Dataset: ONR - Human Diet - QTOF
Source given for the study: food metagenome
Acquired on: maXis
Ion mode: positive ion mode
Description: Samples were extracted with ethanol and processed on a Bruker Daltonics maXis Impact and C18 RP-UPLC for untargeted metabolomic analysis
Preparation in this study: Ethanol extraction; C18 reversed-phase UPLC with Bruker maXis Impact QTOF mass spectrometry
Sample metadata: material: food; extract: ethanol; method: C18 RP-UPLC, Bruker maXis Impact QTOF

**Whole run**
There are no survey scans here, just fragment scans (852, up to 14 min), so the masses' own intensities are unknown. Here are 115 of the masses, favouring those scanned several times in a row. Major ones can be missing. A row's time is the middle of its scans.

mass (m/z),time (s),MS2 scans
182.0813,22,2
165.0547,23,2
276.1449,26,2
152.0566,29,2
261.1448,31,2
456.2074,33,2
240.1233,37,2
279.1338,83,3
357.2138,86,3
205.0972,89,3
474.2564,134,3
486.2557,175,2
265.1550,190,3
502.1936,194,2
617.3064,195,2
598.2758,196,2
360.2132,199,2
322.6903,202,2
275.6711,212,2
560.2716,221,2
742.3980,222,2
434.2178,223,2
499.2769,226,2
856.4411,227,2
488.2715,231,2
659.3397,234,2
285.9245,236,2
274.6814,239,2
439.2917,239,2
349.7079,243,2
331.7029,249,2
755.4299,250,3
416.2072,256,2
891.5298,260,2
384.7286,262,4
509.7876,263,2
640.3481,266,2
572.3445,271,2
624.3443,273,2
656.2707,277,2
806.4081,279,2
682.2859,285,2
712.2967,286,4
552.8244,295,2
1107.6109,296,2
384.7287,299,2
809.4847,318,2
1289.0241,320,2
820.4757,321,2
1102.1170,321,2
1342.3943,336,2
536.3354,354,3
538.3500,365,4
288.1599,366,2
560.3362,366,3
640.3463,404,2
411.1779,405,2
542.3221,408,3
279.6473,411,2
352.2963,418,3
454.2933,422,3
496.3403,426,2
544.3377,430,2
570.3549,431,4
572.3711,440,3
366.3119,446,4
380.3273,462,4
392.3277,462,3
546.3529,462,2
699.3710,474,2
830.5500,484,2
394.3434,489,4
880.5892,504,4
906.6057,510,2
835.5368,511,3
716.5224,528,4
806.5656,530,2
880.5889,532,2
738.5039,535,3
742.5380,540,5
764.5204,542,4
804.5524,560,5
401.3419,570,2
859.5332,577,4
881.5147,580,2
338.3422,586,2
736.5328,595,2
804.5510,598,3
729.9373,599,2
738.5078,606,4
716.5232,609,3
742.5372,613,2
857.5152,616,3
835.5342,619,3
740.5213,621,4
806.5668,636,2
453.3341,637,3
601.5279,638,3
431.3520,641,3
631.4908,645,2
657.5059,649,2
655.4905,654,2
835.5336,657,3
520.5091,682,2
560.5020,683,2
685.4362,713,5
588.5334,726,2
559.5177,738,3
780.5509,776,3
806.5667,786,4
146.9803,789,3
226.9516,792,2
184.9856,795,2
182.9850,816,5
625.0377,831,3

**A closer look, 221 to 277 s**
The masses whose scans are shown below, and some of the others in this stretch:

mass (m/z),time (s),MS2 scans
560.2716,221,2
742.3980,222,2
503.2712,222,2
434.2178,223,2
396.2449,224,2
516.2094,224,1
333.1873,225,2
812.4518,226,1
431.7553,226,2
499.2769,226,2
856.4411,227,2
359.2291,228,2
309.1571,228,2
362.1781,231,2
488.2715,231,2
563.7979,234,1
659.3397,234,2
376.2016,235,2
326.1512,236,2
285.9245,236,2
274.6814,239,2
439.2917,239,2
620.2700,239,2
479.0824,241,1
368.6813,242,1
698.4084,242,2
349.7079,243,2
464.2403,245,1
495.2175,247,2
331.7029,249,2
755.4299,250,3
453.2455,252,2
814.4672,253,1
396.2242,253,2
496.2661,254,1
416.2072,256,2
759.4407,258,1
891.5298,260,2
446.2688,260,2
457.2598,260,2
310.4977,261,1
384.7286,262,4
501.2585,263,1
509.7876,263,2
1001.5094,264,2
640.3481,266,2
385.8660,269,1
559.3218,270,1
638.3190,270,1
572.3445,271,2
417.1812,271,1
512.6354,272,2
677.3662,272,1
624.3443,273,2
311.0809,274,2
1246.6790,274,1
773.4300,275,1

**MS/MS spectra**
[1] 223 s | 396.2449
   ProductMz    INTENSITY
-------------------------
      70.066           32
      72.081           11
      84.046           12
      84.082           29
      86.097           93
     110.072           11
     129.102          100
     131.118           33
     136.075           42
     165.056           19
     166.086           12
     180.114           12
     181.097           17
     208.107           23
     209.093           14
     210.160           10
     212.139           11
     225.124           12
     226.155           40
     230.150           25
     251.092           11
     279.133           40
Low-mass fragments fit 136.075 C8H10NO+, 131.118 C6H15N2O+, 129.102 C6H13N2O+, 110.072 C5H8N3+, 86.097 C5H12N+, 72.081 C4H10N+, 70.066 C4H8N+. Often a marker: 136.075 (tyrosine immonium), 86.097 (leucine or isoleucine immonium), 70.066 (proline immonium); isomers are possible. Formula: undetermined. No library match.

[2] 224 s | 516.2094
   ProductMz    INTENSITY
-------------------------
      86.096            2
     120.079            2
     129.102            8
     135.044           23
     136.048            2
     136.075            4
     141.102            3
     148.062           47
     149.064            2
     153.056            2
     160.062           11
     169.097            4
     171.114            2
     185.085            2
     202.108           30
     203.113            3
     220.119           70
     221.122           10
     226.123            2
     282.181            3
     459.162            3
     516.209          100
Low-mass fragments fit 169.097 C8H13N2O2+, 160.062 C7H6N5+, 148.062 C6H6N5+, 129.102 C6H13N2O+. Formula: undetermined. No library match.

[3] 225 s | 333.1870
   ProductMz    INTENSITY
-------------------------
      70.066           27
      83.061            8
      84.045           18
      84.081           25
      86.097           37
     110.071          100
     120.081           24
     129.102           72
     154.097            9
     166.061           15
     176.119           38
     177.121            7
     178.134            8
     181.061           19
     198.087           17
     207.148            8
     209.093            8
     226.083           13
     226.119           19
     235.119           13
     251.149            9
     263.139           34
Low-mass fragments fit 154.097 C7H12N3O+, 129.102 C6H13N2O+, 120.081 C8H10N+, 110.071 C5H8N3+, 86.097 C5H12N+, 84.081 C5H10N+, 83.061 C4H7N2+, 70.066 C4H8N+. Often a marker: 120.081 (phenylalanine immonium), 110.071 (histidine immonium), 86.097 (leucine or isoleucine immonium); isomers are possible. Formula: undetermined. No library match.

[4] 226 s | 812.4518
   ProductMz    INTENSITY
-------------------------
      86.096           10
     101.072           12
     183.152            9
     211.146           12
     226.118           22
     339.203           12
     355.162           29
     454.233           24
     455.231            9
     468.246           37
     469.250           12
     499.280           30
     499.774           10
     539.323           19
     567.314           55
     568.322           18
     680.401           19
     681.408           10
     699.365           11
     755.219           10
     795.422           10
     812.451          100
C36H62N9O12+; most likely C36H61N9O12 as [M+H]+. No structure assigned. A better scan would help confirm this.
Fragment ions:
  812.451 C36H62N9O12+ (precursor)
  226.118 C10H16N3O3+
  101.072 C4H9N2O+
  86.096 C5H12N+

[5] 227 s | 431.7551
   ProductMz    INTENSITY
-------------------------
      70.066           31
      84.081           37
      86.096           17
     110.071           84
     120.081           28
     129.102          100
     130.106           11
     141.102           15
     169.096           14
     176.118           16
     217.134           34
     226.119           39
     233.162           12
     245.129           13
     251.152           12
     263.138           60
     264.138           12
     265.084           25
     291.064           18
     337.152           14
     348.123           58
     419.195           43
Low-mass fragments fit 129.102 C6H13N2O+, 120.081 C8H10N+, 110.071 C5H8N3+, 86.096 C5H12N+, 84.081 C5H10N+, 70.066 C4H8N+. Often a marker: 120.081 (phenylalanine immonium), 110.071 (histidine immonium), 86.096 (leucine or isoleucine immonium); isomers are possible. Formula: undetermined. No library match.

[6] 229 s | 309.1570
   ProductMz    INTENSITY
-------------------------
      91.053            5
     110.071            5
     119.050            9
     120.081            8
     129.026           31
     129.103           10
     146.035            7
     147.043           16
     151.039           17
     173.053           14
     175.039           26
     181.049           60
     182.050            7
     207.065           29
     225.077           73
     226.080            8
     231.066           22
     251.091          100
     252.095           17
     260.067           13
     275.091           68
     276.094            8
Low-mass fragments fit 129.103 C6H13N2O+, 120.081 C8H10N+, 110.071 C5H8N3+. Formula: undetermined. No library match.

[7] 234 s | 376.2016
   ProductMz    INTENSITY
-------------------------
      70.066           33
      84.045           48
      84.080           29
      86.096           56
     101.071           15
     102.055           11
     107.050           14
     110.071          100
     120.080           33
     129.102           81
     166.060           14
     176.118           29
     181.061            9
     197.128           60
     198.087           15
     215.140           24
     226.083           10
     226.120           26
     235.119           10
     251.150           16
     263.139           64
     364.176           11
Low-mass fragments fit 129.102 C6H13N2O+, 120.080 C8H10N+, 110.071 C5H8N3+, 102.055 C4H8NO2+, 101.071 C4H9N2O+, 86.096 C5H12N+, 84.080 C5H10N+, 84.045 C4H6NO+. Often a marker: 120.080 (phenylalanine immonium), 110.071 (histidine immonium), 86.096 (leucine or isoleucine immonium); isomers are possible. Formula: undetermined. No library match.

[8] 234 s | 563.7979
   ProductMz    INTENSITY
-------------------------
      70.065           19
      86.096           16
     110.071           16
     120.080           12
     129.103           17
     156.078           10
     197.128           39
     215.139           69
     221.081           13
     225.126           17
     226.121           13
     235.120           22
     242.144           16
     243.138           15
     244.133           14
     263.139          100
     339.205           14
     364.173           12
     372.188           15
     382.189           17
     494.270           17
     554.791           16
Low-mass fragments fit 110.071 C5H8N3+, 86.096 C5H12N+, 70.065 C4H8N+. Often a marker: 110.071 (histidine immonium), 86.096 (leucine or isoleucine immonium), 70.065 (proline immonium); isomers are possible. Formula: undetermined. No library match.

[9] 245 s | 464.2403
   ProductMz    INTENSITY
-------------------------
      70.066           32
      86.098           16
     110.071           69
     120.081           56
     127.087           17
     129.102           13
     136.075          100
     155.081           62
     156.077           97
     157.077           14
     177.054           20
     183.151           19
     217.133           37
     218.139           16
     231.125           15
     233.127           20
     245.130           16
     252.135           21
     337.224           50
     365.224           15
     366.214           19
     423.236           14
Low-mass fragments fit 156.077 C6H10N3O2+, 155.081 C7H11N2O2+, 136.075 C8H10NO+, 129.102 C6H13N2O+, 127.087 C6H11N2O+, 120.081 C8H10N+, 110.071 C5H8N3+. Often a marker: 136.075 (tyrosine immonium), 120.081 (phenylalanine immonium), 110.071 (histidine immonium); isomers are possible. Formula: undetermined. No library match.

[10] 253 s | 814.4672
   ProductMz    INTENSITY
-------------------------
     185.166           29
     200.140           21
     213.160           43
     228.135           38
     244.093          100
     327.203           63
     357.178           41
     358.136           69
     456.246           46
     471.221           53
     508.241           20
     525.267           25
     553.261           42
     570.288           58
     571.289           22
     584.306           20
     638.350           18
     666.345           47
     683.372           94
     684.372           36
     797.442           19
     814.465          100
Best ion formula, uncertain: C36H64N9O12+.
Fragment ions:
  814.465 C36H64N9O12+ (precursor)
  797.442 C36H61N8O12+ (NH3 lost)
  683.372 C30H51N8O10+ (C6H13NO2 lost)
  666.345 C30H48N7O10+ (C6H16N2O2 lost)
  638.350 C29H48N7O9+ (C7H16N2O3 lost)
  570.288 C24H40N7O9+
  471.221 C19H31N6O8+
  244.093 C9H14N3O5+
  228.135 C10H18N3O3+
  213.160 C11H21N2O2+
  200.140 C9H18N3O2+
  185.166 C10H21N2O+

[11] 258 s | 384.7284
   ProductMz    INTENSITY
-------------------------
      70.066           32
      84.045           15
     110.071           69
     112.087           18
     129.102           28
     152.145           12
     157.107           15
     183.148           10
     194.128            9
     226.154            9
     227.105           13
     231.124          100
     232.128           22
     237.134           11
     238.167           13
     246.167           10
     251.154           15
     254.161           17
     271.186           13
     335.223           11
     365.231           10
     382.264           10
Low-mass fragments fit 129.102 C6H13N2O+, 112.087 C5H10N3+, 110.071 C5H8N3+, 70.066 C4H8N+. Often a marker: 110.071 (histidine immonium), 70.066 (proline immonium); isomers are possible. Formula: undetermined. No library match.

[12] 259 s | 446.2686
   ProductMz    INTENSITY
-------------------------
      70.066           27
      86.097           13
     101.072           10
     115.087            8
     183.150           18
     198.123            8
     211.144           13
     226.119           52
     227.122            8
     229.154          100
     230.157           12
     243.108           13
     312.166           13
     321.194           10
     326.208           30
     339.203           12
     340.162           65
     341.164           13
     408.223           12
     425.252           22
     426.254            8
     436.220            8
Low-mass fragments fit 101.072 C4H9N2O+, 86.097 C5H12N+. Formula: undetermined. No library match.

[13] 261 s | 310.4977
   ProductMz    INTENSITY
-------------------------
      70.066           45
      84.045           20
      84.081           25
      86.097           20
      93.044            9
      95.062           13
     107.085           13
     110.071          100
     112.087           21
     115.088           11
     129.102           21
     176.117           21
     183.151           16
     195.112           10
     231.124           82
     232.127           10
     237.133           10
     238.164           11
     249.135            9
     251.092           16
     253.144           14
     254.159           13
Low-mass fragments fit 110.071 C5H8N3+, 107.085 C8H11+, 84.081 C5H10N+, 70.066 C4H8N+. Often a marker: 110.071 (histidine immonium), 84.081 (lysine or pipecolate immonium), 70.066 (proline immonium); isomers are possible. Formula: undetermined. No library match.

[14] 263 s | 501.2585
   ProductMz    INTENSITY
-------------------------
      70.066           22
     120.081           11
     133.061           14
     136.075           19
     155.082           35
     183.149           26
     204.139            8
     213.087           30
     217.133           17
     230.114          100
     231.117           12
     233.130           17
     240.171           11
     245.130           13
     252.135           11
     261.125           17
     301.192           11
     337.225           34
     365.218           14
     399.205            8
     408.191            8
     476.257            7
Low-mass fragments fit 155.082 C7H11N2O2+, 120.081 C8H10N+. Formula: undetermined. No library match.

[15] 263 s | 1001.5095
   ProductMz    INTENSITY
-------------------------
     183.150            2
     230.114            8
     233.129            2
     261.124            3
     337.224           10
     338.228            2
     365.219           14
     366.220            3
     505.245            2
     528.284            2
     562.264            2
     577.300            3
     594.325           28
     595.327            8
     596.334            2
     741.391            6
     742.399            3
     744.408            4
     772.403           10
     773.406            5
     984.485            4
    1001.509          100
[M+H]+ of C50H68N10O12; a weak lead is CCC(C)C(NC(=O)C1CCCN1C(=O)CNC(=O)C1CCCN1C(=O)C(Cc1ccccc1)NC(=O)C1CCCN1C(=O)C(N)Cc1ccc(O)cc1)C(=O)N1CCCC1C(=O)NC(CC(N)=O)C(=O)O or something close to it. Class: Carboxylic acids and derivatives.
Structure candidates for C50H68N10O12 [M+H]+, most likely first:
  38% CCC(C)C(NC(=O)C1CCCN1C(=O)CNC(=O)C1CCCN1C(=O)C(Cc1ccccc1)NC(=O)C1CCCN1C(=O)C(N)Cc1ccc(O)cc1)C(=O)N1CCCC1C(=O)NC(CC(N)=O)C(=O)O
  62% other
Fragment ions:
  1001.509 C50H69N10O12+ (precursor)
  984.485 C50H66N9O12+ (NH3 lost)
  337.224 C17H29N4O3+
  261.124 C14H17N2O3+
  233.129 C13H17N2O2+
  230.114 C9H16N3O4+
  183.150 C10H19N2O+

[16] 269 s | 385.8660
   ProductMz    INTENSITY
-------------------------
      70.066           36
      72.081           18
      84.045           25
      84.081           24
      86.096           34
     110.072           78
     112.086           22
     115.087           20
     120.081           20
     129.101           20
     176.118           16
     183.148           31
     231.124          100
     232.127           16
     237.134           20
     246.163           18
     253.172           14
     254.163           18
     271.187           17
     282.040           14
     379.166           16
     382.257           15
Low-mass fragments fit 120.081 C8H10N+, 115.087 C5H11N2O+, 110.072 C5H8N3+, 86.096 C5H12N+, 84.045 C4H6NO+. Often a marker: 120.081 (phenylalanine immonium), 110.072 (histidine immonium), 86.096 (leucine or isoleucine immonium); isomers are possible. Formula: undetermined. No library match.

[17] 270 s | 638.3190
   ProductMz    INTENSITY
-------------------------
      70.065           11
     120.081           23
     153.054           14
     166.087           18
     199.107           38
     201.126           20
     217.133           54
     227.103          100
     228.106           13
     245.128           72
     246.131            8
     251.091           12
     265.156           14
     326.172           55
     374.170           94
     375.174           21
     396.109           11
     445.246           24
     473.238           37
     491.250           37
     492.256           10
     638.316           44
C33H44N5O8+; most likely C33H43N5O8 as [M+H]+. No structure assigned.
Structure candidates for C33H43N5O8 [M+H]+, most likely first:
  22% CC(C)C(NC(=O)C(CCC(=O)O)NC(=O)C1CCCN1C(=O)C(N)Cc1ccccc1)C(=O)NC(Cc1ccccc1)C(=O)O (in silico)
  78% other
Fragment ions:
  638.316 C33H44N5O8+ (precursor)
  491.250 C24H35N4O7+ (C9H9NO lost)
  396.109 C21H18NO7+
  374.170 C16H26N2O8+•
  326.172 C15H24N3O5+
  251.091 C13H15O5+
  245.128 C14H17N2O2+
  227.103 C10H15N2O4+
  217.133 C13H17N2O+
  201.126 C12H15N3+•
  199.107 C9H15N2O3+
  166.087 C9H12NO2+
  153.054 C8H9O3+
  120.081 C8H10N+
  70.065 C4H8N+

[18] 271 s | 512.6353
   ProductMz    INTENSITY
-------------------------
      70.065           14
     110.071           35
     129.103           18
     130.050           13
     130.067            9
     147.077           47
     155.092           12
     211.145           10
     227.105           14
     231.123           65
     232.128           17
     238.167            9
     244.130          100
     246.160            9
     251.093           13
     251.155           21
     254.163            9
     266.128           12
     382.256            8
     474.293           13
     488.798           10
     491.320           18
Low-mass fragments fit 147.077 C5H11N2O3+, 130.050 C5H8NO3+, 129.103 C6H13N2O+, 70.065 C4H8N+. Formula: undetermined. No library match.

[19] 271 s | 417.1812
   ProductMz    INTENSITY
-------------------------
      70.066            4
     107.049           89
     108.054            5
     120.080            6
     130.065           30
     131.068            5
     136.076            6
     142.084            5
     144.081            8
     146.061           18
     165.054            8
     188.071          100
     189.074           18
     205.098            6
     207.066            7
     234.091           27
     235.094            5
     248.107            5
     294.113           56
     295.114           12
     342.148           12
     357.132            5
C25H25N2O4+; most likely C25H24N2O4 as [M+H]+. No structure assigned.
Fragment ions:
  342.148 C23H20NO2+ (C2H5NO2 lost)
  294.113 C18H16NO3+ (C7H9NO lost)
  248.107 C17H14NO+ (C8H11NO3 lost)
  207.066 C11H11O4+
  205.098 C11H13N2O2+
  188.071 C11H10NO2+
  165.054 C9H9O3+
  146.061 C9H8NO+
  144.081 C10H10N+
  136.076 C8H10NO+
  130.065 C9H8N+
  107.049 C7H7O+
  70.066 C4H8N+

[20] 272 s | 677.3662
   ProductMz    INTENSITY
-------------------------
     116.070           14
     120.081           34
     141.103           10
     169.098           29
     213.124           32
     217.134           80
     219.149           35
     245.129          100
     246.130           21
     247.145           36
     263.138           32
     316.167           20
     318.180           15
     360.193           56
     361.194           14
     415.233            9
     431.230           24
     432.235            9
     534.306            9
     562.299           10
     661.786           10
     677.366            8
Likely CC(NC(=O)C(NC(=O)C(N)Cc1ccccc1)C(C)C)C(=O)N1CCCC1C(=O)NC(Cc1ccccc1)C(=O)N1CCCC1C(=O)O or a close isomer (C36H48N6O7, [M+H]+). Class: Polypeptides.
Fragment ions:
  677.366 C36H49N6O7+ (precursor)
  534.306 C30H40N5O4+ (C6H9NO3 lost)
  431.230 C22H31N4O5+
  415.233 C22H31N4O4+
  316.167 C17H22N3O3+
  263.138 C14H19N2O3+
  247.145 C14H19N2O2+
  245.129 C14H17N2O2+
  219.149 C13H19N2O+
  217.134 C13H17N2O+
  213.124 C10H17N2O3+
  169.098 C8H13N2O2+
  141.103 C7H13N2O+
  120.081 C8H10N+

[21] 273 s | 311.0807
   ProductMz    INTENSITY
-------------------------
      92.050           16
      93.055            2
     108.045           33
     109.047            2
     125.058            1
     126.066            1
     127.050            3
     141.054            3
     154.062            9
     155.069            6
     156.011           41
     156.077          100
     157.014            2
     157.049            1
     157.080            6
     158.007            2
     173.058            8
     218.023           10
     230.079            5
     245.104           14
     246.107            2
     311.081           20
Composition C12H15N4O4S+; not identified further. Class: Benzene and substituted derivatives.
Fragment ions:
  311.081 C12H15N4O4S+ (precursor)
  245.104 C12H13N4O2+ (H2O2S lost)
  218.023 C6H8N3O4S+ (C6H7N lost)
  156.077 C6H10N3O2+ (C6H5NO2S lost)
  156.011 C6H6NO2S+ (C6H9N3O2 lost)
  154.062 C6H8N3O2+ (C6H7NO2S lost)
  108.045 C6H6NO+
  92.050 C6H6N+

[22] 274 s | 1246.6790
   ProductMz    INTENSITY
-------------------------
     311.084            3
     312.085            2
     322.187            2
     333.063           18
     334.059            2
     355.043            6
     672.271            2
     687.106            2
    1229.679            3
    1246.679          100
Best ion formula, uncertain: C56H92N15O17+.
Fragment ions:
  1246.679 C56H92N15O17+ (precursor)
  1229.679 C56H91N15O16+•

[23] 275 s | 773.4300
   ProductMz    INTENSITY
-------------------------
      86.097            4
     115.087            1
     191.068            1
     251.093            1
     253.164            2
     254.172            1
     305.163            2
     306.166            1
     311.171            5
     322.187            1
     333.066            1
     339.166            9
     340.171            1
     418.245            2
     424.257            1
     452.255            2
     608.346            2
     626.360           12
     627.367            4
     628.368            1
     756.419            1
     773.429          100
C36H57N10O9+; most likely C36H56N10O9 as [M+H]+. No structure assigned.
Fragment ions:
  773.429 C36H57N10O9+ (precursor)
  452.255 C26H34N3O4+
  306.166 C12H24N3O6+
  251.093 C14H11N4O+
  191.068 C7H7N6O+
  115.087 C5H11N2O+
  86.097 C5H12N+

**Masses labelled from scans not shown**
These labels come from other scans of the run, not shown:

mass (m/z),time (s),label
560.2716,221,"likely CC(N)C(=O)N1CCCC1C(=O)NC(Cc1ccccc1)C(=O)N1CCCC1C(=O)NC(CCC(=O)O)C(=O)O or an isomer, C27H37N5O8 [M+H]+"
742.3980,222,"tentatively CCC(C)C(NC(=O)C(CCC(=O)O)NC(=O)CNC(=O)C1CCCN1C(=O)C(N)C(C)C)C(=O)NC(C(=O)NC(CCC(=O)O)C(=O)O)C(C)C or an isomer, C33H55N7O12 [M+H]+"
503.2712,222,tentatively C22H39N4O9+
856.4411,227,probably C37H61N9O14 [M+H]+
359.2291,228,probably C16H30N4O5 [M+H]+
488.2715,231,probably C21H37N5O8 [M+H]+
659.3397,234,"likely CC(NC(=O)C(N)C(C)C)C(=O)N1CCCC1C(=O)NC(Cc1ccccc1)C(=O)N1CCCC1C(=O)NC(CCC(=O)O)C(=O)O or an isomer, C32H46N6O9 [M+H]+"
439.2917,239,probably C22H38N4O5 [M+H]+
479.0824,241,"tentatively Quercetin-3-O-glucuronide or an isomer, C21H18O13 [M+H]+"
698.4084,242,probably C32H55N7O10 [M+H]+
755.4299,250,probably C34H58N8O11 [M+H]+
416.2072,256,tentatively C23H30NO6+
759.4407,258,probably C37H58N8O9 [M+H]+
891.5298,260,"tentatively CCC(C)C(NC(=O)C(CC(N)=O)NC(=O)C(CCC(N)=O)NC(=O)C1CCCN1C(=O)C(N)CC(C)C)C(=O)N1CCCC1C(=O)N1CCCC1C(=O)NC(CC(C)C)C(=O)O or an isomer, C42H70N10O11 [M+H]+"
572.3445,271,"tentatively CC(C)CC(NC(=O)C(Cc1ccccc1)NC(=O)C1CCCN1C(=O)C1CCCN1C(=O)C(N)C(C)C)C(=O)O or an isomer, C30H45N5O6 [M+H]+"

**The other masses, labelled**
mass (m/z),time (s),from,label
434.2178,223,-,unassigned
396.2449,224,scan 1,unassigned
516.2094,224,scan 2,unassigned
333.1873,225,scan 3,unassigned
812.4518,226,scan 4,probably C36H61N9O12 [M+H]+
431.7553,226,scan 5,unassigned
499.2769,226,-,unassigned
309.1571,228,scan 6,unassigned
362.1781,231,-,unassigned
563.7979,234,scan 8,unassigned
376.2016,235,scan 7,unassigned
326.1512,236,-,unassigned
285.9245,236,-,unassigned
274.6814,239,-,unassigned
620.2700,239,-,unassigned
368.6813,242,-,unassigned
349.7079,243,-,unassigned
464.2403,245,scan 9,unassigned
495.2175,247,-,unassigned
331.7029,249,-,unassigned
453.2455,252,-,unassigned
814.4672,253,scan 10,tentatively C36H64N9O12+
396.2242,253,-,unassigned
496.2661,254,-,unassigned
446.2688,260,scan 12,unassigned
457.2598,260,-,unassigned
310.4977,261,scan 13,unassigned
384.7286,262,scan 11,unassigned
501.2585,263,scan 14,unassigned
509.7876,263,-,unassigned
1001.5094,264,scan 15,"tentatively CCC(C)C(NC(=O)C1CCCN1C(=O)CNC(=O)C1CCCN1C(=O)C(Cc1ccccc1)NC(=O)C1CCCN1C(=O)C(N)Cc1ccc(O)cc1)C(=O)N1CCCC1C(=O)NC(CC(N)=O)C(=O)O or an isomer, C50H68N10O12 [M+H]+"
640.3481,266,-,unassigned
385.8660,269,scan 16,unassigned
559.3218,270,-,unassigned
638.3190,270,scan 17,probably C33H43N5O8 [M+H]+
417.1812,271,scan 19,probably C25H24N2O4 [M+H]+
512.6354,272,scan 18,unassigned
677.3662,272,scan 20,"likely CC(NC(=O)C(NC(=O)C(N)Cc1ccccc1)C(C)C)C(=O)N1CCCC1C(=O)NC(Cc1ccccc1)C(=O)N1CCCC1C(=O)O or an isomer, C36H48N6O7 [M+H]+"
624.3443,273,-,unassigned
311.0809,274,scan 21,C12H15N4O4S+
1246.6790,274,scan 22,tentatively C56H92N15O17+
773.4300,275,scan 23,probably C36H56N10O9 [M+H]+